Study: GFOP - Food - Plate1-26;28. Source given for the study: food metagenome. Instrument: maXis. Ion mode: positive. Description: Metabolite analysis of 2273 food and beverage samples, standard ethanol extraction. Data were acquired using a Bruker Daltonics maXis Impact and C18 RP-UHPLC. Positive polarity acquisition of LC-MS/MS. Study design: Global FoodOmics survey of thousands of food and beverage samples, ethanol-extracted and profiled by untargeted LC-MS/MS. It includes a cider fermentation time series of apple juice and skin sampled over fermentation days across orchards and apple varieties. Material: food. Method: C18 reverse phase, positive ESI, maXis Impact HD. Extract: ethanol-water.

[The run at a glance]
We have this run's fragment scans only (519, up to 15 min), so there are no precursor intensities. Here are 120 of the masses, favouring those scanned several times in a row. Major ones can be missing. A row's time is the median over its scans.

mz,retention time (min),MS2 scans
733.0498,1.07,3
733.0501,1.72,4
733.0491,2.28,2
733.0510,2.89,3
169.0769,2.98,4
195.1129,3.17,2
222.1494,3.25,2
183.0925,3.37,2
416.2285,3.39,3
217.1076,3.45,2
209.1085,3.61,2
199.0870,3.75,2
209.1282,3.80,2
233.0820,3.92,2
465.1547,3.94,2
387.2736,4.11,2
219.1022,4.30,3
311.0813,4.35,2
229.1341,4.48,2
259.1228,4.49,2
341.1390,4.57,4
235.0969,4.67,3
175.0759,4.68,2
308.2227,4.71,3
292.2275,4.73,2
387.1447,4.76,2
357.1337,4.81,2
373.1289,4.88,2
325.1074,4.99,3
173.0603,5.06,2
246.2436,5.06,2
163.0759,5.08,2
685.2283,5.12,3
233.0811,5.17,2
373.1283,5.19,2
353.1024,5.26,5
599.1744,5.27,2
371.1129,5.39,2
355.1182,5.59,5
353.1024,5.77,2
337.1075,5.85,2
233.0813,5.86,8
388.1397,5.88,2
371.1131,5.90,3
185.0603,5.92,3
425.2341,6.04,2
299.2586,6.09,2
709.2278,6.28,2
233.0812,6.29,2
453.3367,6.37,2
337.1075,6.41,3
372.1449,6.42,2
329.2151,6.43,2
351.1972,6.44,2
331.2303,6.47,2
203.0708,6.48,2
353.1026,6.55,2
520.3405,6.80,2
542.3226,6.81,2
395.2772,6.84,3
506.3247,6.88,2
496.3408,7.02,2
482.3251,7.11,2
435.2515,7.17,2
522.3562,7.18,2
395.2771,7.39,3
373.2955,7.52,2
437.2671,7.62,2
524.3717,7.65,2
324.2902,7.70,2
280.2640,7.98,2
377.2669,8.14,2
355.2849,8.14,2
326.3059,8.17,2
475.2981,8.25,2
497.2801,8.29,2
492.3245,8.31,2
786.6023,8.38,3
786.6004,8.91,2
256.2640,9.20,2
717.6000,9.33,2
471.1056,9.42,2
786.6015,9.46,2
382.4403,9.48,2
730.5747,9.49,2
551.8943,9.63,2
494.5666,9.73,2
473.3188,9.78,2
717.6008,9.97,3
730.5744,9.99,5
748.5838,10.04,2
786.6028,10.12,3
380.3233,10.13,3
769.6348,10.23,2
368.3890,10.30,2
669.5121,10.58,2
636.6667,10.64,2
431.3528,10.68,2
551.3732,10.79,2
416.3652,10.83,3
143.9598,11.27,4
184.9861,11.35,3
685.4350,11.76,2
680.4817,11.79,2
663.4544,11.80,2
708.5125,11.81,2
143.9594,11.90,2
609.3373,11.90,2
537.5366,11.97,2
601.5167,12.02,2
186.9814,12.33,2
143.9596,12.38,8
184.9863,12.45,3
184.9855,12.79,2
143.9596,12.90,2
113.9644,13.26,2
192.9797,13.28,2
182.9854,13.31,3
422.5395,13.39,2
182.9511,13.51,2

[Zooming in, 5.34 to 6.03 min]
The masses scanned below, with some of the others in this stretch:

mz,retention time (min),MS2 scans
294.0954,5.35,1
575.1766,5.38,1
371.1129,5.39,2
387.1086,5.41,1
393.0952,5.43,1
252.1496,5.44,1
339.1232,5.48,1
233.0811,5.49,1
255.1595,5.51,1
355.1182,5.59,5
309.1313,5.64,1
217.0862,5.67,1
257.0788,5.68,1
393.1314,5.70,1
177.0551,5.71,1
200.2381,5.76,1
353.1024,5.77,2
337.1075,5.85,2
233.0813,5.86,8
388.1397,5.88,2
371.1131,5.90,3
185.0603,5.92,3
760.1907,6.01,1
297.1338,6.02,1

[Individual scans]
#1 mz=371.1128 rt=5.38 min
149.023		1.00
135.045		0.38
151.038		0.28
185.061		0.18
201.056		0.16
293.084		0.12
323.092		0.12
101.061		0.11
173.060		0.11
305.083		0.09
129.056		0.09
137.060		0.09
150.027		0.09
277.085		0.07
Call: Ion formula C20H19O7+; adduct and structure open. This ion alone may not settle the call.

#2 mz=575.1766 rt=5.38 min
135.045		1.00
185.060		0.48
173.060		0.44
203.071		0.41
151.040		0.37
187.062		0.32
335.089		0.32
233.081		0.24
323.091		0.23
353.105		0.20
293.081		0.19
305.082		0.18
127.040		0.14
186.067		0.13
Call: C28H31O13+; most likely C28H30O13 as [M+H]+. No structure assigned.
Peak assignments: m/z 127.040 C6H7O3+; m/z 135.045 C8H7O2+; m/z 151.040 C8H7O3+; m/z 173.060 C11H9O2+; m/z 187.062 C8H11O5+; m/z 203.071 C12H11O3+; m/z 305.082 C19H13O4+; m/z 353.105 C20H17O6+
Structure candidates for C28H30O13 [M+H]+, most likely first: CC(=O)OCC1OC(Oc2cc3c(cc2C2OCC4C(c5ccc6c(c5)OCO6)OCC24)OCO3)C(O)C(O)C1O (in silico): 0.19; something else: 0.81

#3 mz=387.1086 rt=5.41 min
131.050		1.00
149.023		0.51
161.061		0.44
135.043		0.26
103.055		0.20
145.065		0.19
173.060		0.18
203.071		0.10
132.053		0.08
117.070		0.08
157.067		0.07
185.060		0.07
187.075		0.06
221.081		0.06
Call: C20H19O8+; most likely C20H18O8 as [M+H]+. No structure assigned.
Peak assignments: m/z 103.055 C8H7+; m/z 131.050 C9H7O+; m/z 157.067 C11H9O+; m/z 161.061 C10H9O2+; m/z 173.060 C11H9O2+; m/z 185.060 C12H9O2+
Structure candidates for C20H18O8 [M+H]+, most likely first: Arboreol, OC1(c2ccc3c(c2)OCO3)OCC2C(c3ccc4c(c3)OCO4)OCC21O: 0.19; Cleomiscosin A, COc1cc(C2Oc3c(OC)cc4ccc(=O)oc4c3OC2CO)ccc1O: 0.06; something else: 0.75

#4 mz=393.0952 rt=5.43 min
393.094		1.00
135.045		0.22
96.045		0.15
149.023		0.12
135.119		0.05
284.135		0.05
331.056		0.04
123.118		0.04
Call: Low-mass fragments fit 123.118 C9H15+, 96.045 C5H6NO+.

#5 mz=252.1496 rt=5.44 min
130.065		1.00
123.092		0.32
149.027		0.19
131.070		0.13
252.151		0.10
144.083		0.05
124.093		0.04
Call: C16H18N3+; most likely C16H17N3 as [M+H]+. No structure assigned.
Peak assignments: m/z 123.092 C7H11N2+; m/z 130.065 C9H8N+; m/z 144.083 C10H10N+; m/z 252.151 C16H18N3+ precursor

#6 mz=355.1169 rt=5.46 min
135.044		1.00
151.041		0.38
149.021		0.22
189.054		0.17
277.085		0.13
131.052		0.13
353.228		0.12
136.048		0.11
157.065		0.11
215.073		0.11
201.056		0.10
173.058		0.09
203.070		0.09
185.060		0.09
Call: [M+H]+ of C20H18O6; best candidate, uncertain: Sesamin, c1cc2c(cc1C1OCC3C(c4ccc5c(c4)OCO5)OCC13)OCO2. This scan alone may not settle the call.
Peak assignments: m/z 135.044 C8H7O2+; m/z 151.041 C8H7O3+; m/z 157.065 C11H9O+; m/z 185.060 C12H9O2+; m/z 201.056 C12H9O3+
Structure candidates for C20H18O6 [M+H]+, most likely first: Sesamin, c1cc2c(cc1C1OCC3C(c4ccc5c(c4)OCO5)OCC13)OCO2: 0.51; c1cc2c(c(C3OCC4C(c5ccc6c(c5)OCO6)OCC34)c1)OCO2: 0.06; OC1OCC2Cc3cc4c(cc3C(c3ccc5c(c3)OCO5)C21)OCO4: 0.05; something else: 0.38

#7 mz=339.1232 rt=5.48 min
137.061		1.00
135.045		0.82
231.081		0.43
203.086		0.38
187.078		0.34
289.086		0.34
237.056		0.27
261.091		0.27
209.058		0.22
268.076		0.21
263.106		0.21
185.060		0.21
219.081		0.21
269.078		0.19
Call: Ion formula C20H19O5+; adduct and structure open.
Peak assignments: m/z 135.045 C8H7O2+; m/z 137.061 C8H9O2+; m/z 185.060 C12H9O2+; m/z 203.086 C16H11+; m/z 219.081 C16H11O+; m/z 237.056 C15H9O3+; m/z 268.076 C16H12O4+•

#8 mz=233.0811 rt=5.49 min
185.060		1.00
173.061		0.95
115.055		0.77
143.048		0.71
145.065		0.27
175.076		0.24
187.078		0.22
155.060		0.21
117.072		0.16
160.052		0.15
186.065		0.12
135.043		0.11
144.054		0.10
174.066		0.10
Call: Best ion formula, uncertain: C13H13O4+. The call may need more than this one scan.

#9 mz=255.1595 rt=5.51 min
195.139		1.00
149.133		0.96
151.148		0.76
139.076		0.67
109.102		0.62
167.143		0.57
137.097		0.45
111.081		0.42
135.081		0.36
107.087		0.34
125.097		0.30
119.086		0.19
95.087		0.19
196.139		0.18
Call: Ion formula C14H23O4+; adduct and structure open.
Peak assignments: m/z 95.087 C7H11+; m/z 107.087 C8H11+; m/z 109.102 C8H13+; m/z 111.081 C7H11O+; m/z 119.086 C9H11+; m/z 125.097 C8H13O+; m/z 135.081 C9H11O+; m/z 137.097 C9H13O+; m/z 139.076 C8H11O2+; m/z 149.133 C11H17+; m/z 167.143 C11H19O+; m/z 195.139 C12H19O2+

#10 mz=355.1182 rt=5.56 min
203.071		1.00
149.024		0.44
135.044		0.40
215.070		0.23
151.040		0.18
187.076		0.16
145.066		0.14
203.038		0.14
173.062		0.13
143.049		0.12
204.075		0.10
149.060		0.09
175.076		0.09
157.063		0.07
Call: C20H19O6+; most likely C20H18O6 as [M+H]+. No structure assigned.
Peak assignments: m/z 135.044 C8H7O2+; m/z 143.049 C10H7O+; m/z 145.066 C10H9O+; m/z 149.024 C8H5O3+; m/z 149.060 C9H9O2+; m/z 151.040 C8H7O3+; m/z 173.062 C11H9O2+; m/z 175.076 C11H11O2+; m/z 187.076 C12H11O2+; m/z 203.071 C12H11O3+
Structure candidates for C20H18O6 [M+H]+, most likely first: Sesamin, c1cc2c(cc1C1OCC3C(c4ccc5c(c4)OCO5)OCC13)OCO2: 0.26; c1cc2c(c(C3OCC4C(c5ccc6c(c5)OCO6)OCC34)c1)OCO2: 0.05; something else: 0.69

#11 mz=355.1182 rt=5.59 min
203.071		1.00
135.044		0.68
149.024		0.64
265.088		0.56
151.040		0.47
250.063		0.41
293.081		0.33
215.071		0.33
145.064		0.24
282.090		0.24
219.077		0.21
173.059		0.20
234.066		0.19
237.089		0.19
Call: [M+H]+ of C20H18O6; best candidate, uncertain: Sesamin, c1cc2c(cc1C1OCC3C(c4ccc5c(c4)OCO5)OCC13)OCO2.
Peak assignments: m/z 135.044 C8H7O2+; m/z 149.024 C8H5O3+; m/z 151.040 C8H7O3+; m/z 203.071 C12H11O3+; m/z 215.071 C13H11O3+; m/z 250.063 C16H10O3+•; m/z 265.088 C17H13O3+; m/z 282.090 C17H14O4+•
Structure candidates for C20H18O6 [M+H]+, most likely first: Sesamin, c1cc2c(cc1C1OCC3C(c4ccc5c(c4)OCO5)OCC13)OCO2: 0.56; c1cc2c(c(C3OCC4C(c5ccc6c(c5)OCO6)OCC34)c1)OCO2: 0.08; OC1OCC2Cc3cc4c(cc3C(c3ccc5c(c3)OCO5)C21)OCO4: 0.06; something else: 0.30

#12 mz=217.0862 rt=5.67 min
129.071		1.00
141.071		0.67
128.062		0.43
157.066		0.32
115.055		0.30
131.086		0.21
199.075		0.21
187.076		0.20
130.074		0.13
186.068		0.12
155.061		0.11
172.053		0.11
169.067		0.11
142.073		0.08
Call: Ion formula C13H13O3+; adduct and structure open.
Peak assignments: m/z 115.055 C9H7+; m/z 128.062 C10H8+•; m/z 129.071 C10H9+; m/z 131.086 C10H11+; m/z 141.071 C11H9+; m/z 157.066 C11H9O+; m/z 169.067 C12H9O+; m/z 172.053 C11H8O2+•; m/z 186.068 C12H10O2+•
Structure candidates for C13H14O4 [M+H-H2O]+, most likely first: OCC1C(CO)C2c3cc4c(cc3C12)OCO4: 0.12; C=C1COCC1C(O)c1ccc2c(c1)OCO2: 0.07; C=C1COC(c2ccc3c(c2)OCO3)C1CO: 0.06; OC1c2cc3c(cc2CC2COCC21)OCO3 (in silico): 0.04; something else: 0.71

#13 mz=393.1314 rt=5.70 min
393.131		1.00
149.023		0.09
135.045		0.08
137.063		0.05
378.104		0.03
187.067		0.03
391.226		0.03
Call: Best ion formula, uncertain: C21H22NaO6+.
Peak assignments: m/z 135.045 C8H7O2+; m/z 149.023 C6H6NaO3+; m/z 393.131 C21H22NaO6+ precursor

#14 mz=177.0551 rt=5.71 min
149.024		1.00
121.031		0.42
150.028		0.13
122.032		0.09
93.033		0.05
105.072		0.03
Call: Best ion formula, uncertain: C10H9O3+. The call may need more than this one scan.
Peak assignments: m/z 149.024 C8H5O3+
Structure candidates for C10H10O4 [M+H-H2O]+, most likely first: Monoethyl phthalate, CCOC(=O)c1ccccc1C(=O)O: 0.25; something else: 0.75

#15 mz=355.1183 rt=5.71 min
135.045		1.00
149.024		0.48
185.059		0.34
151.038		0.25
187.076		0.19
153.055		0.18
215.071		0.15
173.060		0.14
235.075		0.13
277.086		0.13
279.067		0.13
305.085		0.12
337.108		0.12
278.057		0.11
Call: [M+H]+ of C20H18O6; best candidate, uncertain: Sesamin, c1cc2c(cc1C1OCC3C(c4ccc5c(c4)OCO5)OCC13)OCO2.
Peak assignments: m/z 135.045 C8H7O2+; m/z 149.024 C8H5O3+; m/z 153.055 C8H9O3+; m/z 173.060 C11H9O2+; m/z 215.071 C13H11O3+; m/z 279.067 C17H11O4+; m/z 337.108 C20H17O5+
Structure candidates for C20H18O6 [M+H]+, most likely first: Sesamin, c1cc2c(cc1C1OCC3C(c4ccc5c(c4)OCO5)OCC13)OCO2: 0.54; c1cc2c(c(C3OCC4C(c5ccc6c(c5)OCO6)OCC34)c1)OCO2: 0.03; something else: 0.43

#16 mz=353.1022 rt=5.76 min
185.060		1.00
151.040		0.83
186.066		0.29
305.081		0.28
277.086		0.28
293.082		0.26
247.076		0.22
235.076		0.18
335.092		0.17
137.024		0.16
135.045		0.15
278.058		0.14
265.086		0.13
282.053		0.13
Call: Ion formula C20H17O6+; adduct and structure open.
Peak assignments: m/z 135.045 C8H7O2+; m/z 137.024 C7H5O3+; m/z 151.040 C8H7O3+; m/z 185.060 C12H9O2+; m/z 235.076 C16H11O2+; m/z 247.076 C17H11O2+; m/z 293.082 C18H13O4+; m/z 335.092 C20H15O5+

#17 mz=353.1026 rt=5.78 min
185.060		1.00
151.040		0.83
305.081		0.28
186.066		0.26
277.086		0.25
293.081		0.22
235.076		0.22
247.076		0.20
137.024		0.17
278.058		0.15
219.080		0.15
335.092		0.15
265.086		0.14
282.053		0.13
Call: Ion formula C20H17O6+; adduct and structure open. This ion alone may not settle the call.
Peak assignments: m/z 137.024 C7H5O3+; m/z 151.040 C8H7O3+; m/z 185.060 C12H9O2+; m/z 235.076 C16H11O2+; m/z 278.058 C17H10O4+•

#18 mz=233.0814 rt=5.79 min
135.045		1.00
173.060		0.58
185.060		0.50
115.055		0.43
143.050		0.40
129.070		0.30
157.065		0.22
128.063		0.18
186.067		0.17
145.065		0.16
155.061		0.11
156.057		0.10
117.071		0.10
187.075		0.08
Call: C13H13O4+; most likely C13H12O4 as [M+H]+. No structure assigned.
Peak assignments: m/z 115.055 C9H7+; m/z 117.071 C9H9+; m/z 128.063 C10H8+•; m/z 129.070 C10H9+; m/z 135.045 C8H7O2+; m/z 143.050 C10H7O+; m/z 145.065 C10H9O+; m/z 157.065 C11H9O+; m/z 173.060 C11H9O2+; m/z 185.060 C12H9O2+
Structure candidates, most likely first: Samin, OC1OCC2C(c3ccc4c(c3)OCO4)OCC12 as [M+H-H2O]+: 0.08; O=C1CC(C=Cc2ccc3c(c2)OCO3)CO1 as [M+H]+ (in silico): 0.04; 5-(1,3-benzodioxol-5-yl)-3-methylpenta-2,4-dienoic acid, CC(C=Cc1ccc2c(c1)OCO2)=CC(=O)O as [M+H]+: 0.04; something else: 0.84

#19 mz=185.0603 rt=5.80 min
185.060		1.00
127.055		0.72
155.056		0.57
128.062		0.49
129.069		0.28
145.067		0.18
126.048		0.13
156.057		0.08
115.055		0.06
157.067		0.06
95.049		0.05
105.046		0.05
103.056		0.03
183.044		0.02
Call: Ion formula C12H9O2+; adduct and structure open. Possibly formed in the source.
Peak assignments: m/z 103.056 C8H7+; m/z 115.055 C9H7+; m/z 126.048 C10H6+•; m/z 127.055 C10H7+; m/z 128.062 C10H8+•; m/z 185.060 C12H9O2+ precursor

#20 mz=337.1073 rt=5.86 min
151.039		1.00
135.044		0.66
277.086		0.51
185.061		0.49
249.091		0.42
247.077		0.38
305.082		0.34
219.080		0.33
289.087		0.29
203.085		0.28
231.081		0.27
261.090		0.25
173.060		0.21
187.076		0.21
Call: Ion formula C20H17O5+; adduct and structure open.
Peak assignments: m/z 135.044 C8H7O2+; m/z 151.039 C8H7O3+; m/z 173.060 C11H9O2+; m/z 185.061 C12H9O2+; m/z 187.076 C12H11O2+; m/z 247.077 C17H11O2+; m/z 289.087 C19H13O3+; m/z 305.082 C19H13O4+

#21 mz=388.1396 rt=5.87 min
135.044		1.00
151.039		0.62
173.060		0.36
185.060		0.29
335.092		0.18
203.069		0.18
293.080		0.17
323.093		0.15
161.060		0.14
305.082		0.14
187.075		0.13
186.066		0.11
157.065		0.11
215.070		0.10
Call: C20H22NO7+; most likely C20H18O7 as [M+NH4]+. No structure assigned.
Peak assignments: m/z 135.044 C8H7O2+; m/z 157.065 C11H9O+; m/z 173.060 C11H9O2+; m/z 185.060 C12H9O2+; m/z 305.082 C19H13O4+; m/z 323.093 C19H15O5+
Structure candidates for C20H18O7 [M+NH4]+, most likely first: Episesaminol, Oc1cc2c(cc1C1OCC3C(c4ccc5c(c4)OCO5)OCC13)OCO2: 0.10; sesamolin, c1cc2c(cc1OC1OCC3C(c4ccc5c(c4)OCO5)OCC13)OCO2: 0.07; Oc1cc(C2OCC3C(c4ccc5c(c4)OCO5)OCC23)cc2c1OCO2: 0.05; something else: 0.78

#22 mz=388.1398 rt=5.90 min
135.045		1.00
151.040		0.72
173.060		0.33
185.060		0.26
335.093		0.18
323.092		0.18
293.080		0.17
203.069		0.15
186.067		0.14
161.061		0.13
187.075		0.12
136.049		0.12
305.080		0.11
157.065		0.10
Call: C20H22NO7+; most likely C20H18O7 as [M+NH4]+. No structure assigned.
Peak assignments: m/z 135.045 C8H7O2+; m/z 151.040 C8H7O3+; m/z 157.065 C11H9O+; m/z 161.061 C10H9O2+; m/z 173.060 C11H9O2+; m/z 185.060 C12H9O2+; m/z 323.092 C19H15O5+; m/z 335.093 C20H15O5+
Structure candidates for C20H18O7 [M+NH4]+, most likely first: Episesaminol, Oc1cc2c(cc1C1OCC3C(c4ccc5c(c4)OCO5)OCC13)OCO2: 0.10; sesamolin, c1cc2c(cc1OC1OCC3C(c4ccc5c(c4)OCO5)OCC13)OCO2: 0.07; Oc1cc(C2OCC3C(c4ccc5c(c4)OCO5)OCC23)cc2c1OCO2: 0.05; something else: 0.78

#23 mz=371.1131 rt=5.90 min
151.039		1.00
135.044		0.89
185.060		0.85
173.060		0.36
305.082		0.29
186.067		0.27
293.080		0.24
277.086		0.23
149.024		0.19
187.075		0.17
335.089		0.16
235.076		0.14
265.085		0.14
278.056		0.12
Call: Elutes with scan 21, and together they fit one molecule, C20H18O7, as [M+NH4]+ there and [M+H]+ here. That would make the ion C20H19O7+.
Peak assignments: m/z 135.044 C8H7O2+; m/z 149.024 C8H5O3+; m/z 151.039 C8H7O3+; m/z 173.060 C11H9O2+; m/z 185.060 C12H9O2+; m/z 235.076 C16H11O2+; m/z 305.082 C19H13O4+

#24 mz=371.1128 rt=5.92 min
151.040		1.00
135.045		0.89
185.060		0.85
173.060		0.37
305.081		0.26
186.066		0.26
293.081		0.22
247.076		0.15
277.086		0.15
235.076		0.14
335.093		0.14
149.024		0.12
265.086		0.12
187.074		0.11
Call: Comes out with scan 21, and together they fit one molecule, C20H18O7, as [M+NH4]+ there and [M+H]+ here. That would make the ion C20H19O7+.
Peak assignments: m/z 135.045 C8H7O2+; m/z 149.024 C8H5O3+; m/z 151.040 C8H7O3+; m/z 185.060 C12H9O2+; m/z 247.076 C17H11O2+; m/z 335.093 C20H15O5+

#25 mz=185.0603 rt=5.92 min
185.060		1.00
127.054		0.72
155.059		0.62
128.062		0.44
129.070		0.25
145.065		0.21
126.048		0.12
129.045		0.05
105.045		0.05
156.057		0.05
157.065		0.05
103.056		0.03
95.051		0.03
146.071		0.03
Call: Ion formula C12H9O2+; adduct and structure open. Possibly formed in the source.
Peak assignments: m/z 126.048 C10H6+•; m/z 127.054 C10H7+; m/z 129.070 C10H9+; m/z 185.060 C12H9O2+ precursor

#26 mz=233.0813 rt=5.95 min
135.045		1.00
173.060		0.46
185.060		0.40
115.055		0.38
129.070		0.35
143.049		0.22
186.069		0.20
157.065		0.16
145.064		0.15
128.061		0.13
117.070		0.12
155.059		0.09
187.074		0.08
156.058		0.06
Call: C13H13O4+; most likely C13H12O4 as [M+H]+. No structure assigned. Class: Benzodioxoles.
Peak assignments: m/z 115.055 C9H7+; m/z 117.070 C9H9+; m/z 129.070 C10H9+; m/z 135.045 C8H7O2+; m/z 143.049 C10H7O+; m/z 157.065 C11H9O+; m/z 173.060 C11H9O2+; m/z 185.060 C12H9O2+; m/z 186.069 C12H10O2+•
Structure candidates, most likely first: Samin, OC1OCC2C(c3ccc4c(c3)OCO4)OCC12 as [M+H-H2O]+: 0.08; O=C1CC(C=Cc2ccc3c(c2)OCO3)CO1 as [M+H]+ (in silico): 0.04; 5-(1,3-benzodioxol-5-yl)-3-methylpenta-2,4-dienoic acid, CC(C=Cc1ccc2c(c1)OCO2)=CC(=O)O as [M+H]+: 0.04; something else: 0.84

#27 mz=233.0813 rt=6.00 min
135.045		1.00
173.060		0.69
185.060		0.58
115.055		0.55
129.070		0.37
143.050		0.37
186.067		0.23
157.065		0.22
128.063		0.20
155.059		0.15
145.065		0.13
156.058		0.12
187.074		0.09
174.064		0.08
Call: C13H13O4+; most likely C13H12O4 as [M+H]+. No structure assigned.
Peak assignments: m/z 115.055 C9H7+; m/z 128.063 C10H8+•; m/z 129.070 C10H9+; m/z 135.045 C8H7O2+; m/z 143.050 C10H7O+; m/z 145.065 C10H9O+; m/z 156.058 C11H8O+•; m/z 157.065 C11H9O+; m/z 173.060 C11H9O2+; m/z 185.060 C12H9O2+
Structure candidates, most likely first: Samin, OC1OCC2C(c3ccc4c(c3)OCO4)OCC12 as [M+H-H2O]+: 0.08; O=C1CC(C=Cc2ccc3c(c2)OCO3)CO1 as [M+H]+ (in silico): 0.04; 5-(1,3-benzodioxol-5-yl)-3-methylpenta-2,4-dienoic acid, CC(C=Cc1ccc2c(c1)OCO2)=CC(=O)O as [M+H]+: 0.04; something else: 0.84

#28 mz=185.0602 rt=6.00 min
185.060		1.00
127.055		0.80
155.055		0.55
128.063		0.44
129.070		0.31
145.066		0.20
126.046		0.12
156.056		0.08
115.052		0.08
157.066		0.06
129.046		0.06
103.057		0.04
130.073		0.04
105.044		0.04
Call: Ion formula C12H9O2+; adduct and structure open. Possibly formed in the source.
Peak assignments: m/z 127.055 C10H7+; m/z 128.063 C10H8+•; m/z 129.070 C10H9+; m/z 157.066 C11H9O+; m/z 185.060 C12H9O2+ precursor

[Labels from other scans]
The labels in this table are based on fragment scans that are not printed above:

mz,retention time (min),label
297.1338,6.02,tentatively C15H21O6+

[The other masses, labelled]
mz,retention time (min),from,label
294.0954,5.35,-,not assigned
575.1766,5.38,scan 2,probably C28H30O13 [M+H]+
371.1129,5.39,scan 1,probably C20H19O7+
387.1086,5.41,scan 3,probably C20H18O8 [M+H]+
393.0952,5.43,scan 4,not assigned
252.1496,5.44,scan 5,probably C16H17N3 [M+H]+
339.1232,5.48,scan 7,C20H19O5+
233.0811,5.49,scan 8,tentatively C13H13O4+
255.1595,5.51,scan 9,C14H23O4+
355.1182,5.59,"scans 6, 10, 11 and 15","tentatively Sesamin, C20H18O6 [M+H]+"
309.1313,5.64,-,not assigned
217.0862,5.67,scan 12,C13H13O3+
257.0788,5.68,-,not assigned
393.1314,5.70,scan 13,tentatively C21H22NaO6+
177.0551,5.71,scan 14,tentatively C10H9O3+
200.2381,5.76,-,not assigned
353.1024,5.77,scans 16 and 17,C20H17O6+
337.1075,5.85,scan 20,C20H17O5+
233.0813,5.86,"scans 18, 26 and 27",probably C13H12O4 [M+H]+
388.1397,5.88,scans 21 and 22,probably C20H18O7 [M+NH4]+
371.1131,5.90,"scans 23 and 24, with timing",probably [M+H]+ of the molecule that gives 388.1397 (C20H18O7)
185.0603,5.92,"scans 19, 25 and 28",probably C12H9O2+
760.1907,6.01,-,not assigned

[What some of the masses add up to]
- At 5.88 min, 2 masses probably come from one molecule, C20H18O7: 388.1397 [M+NH4]+ and 371.1131 [M+H]+.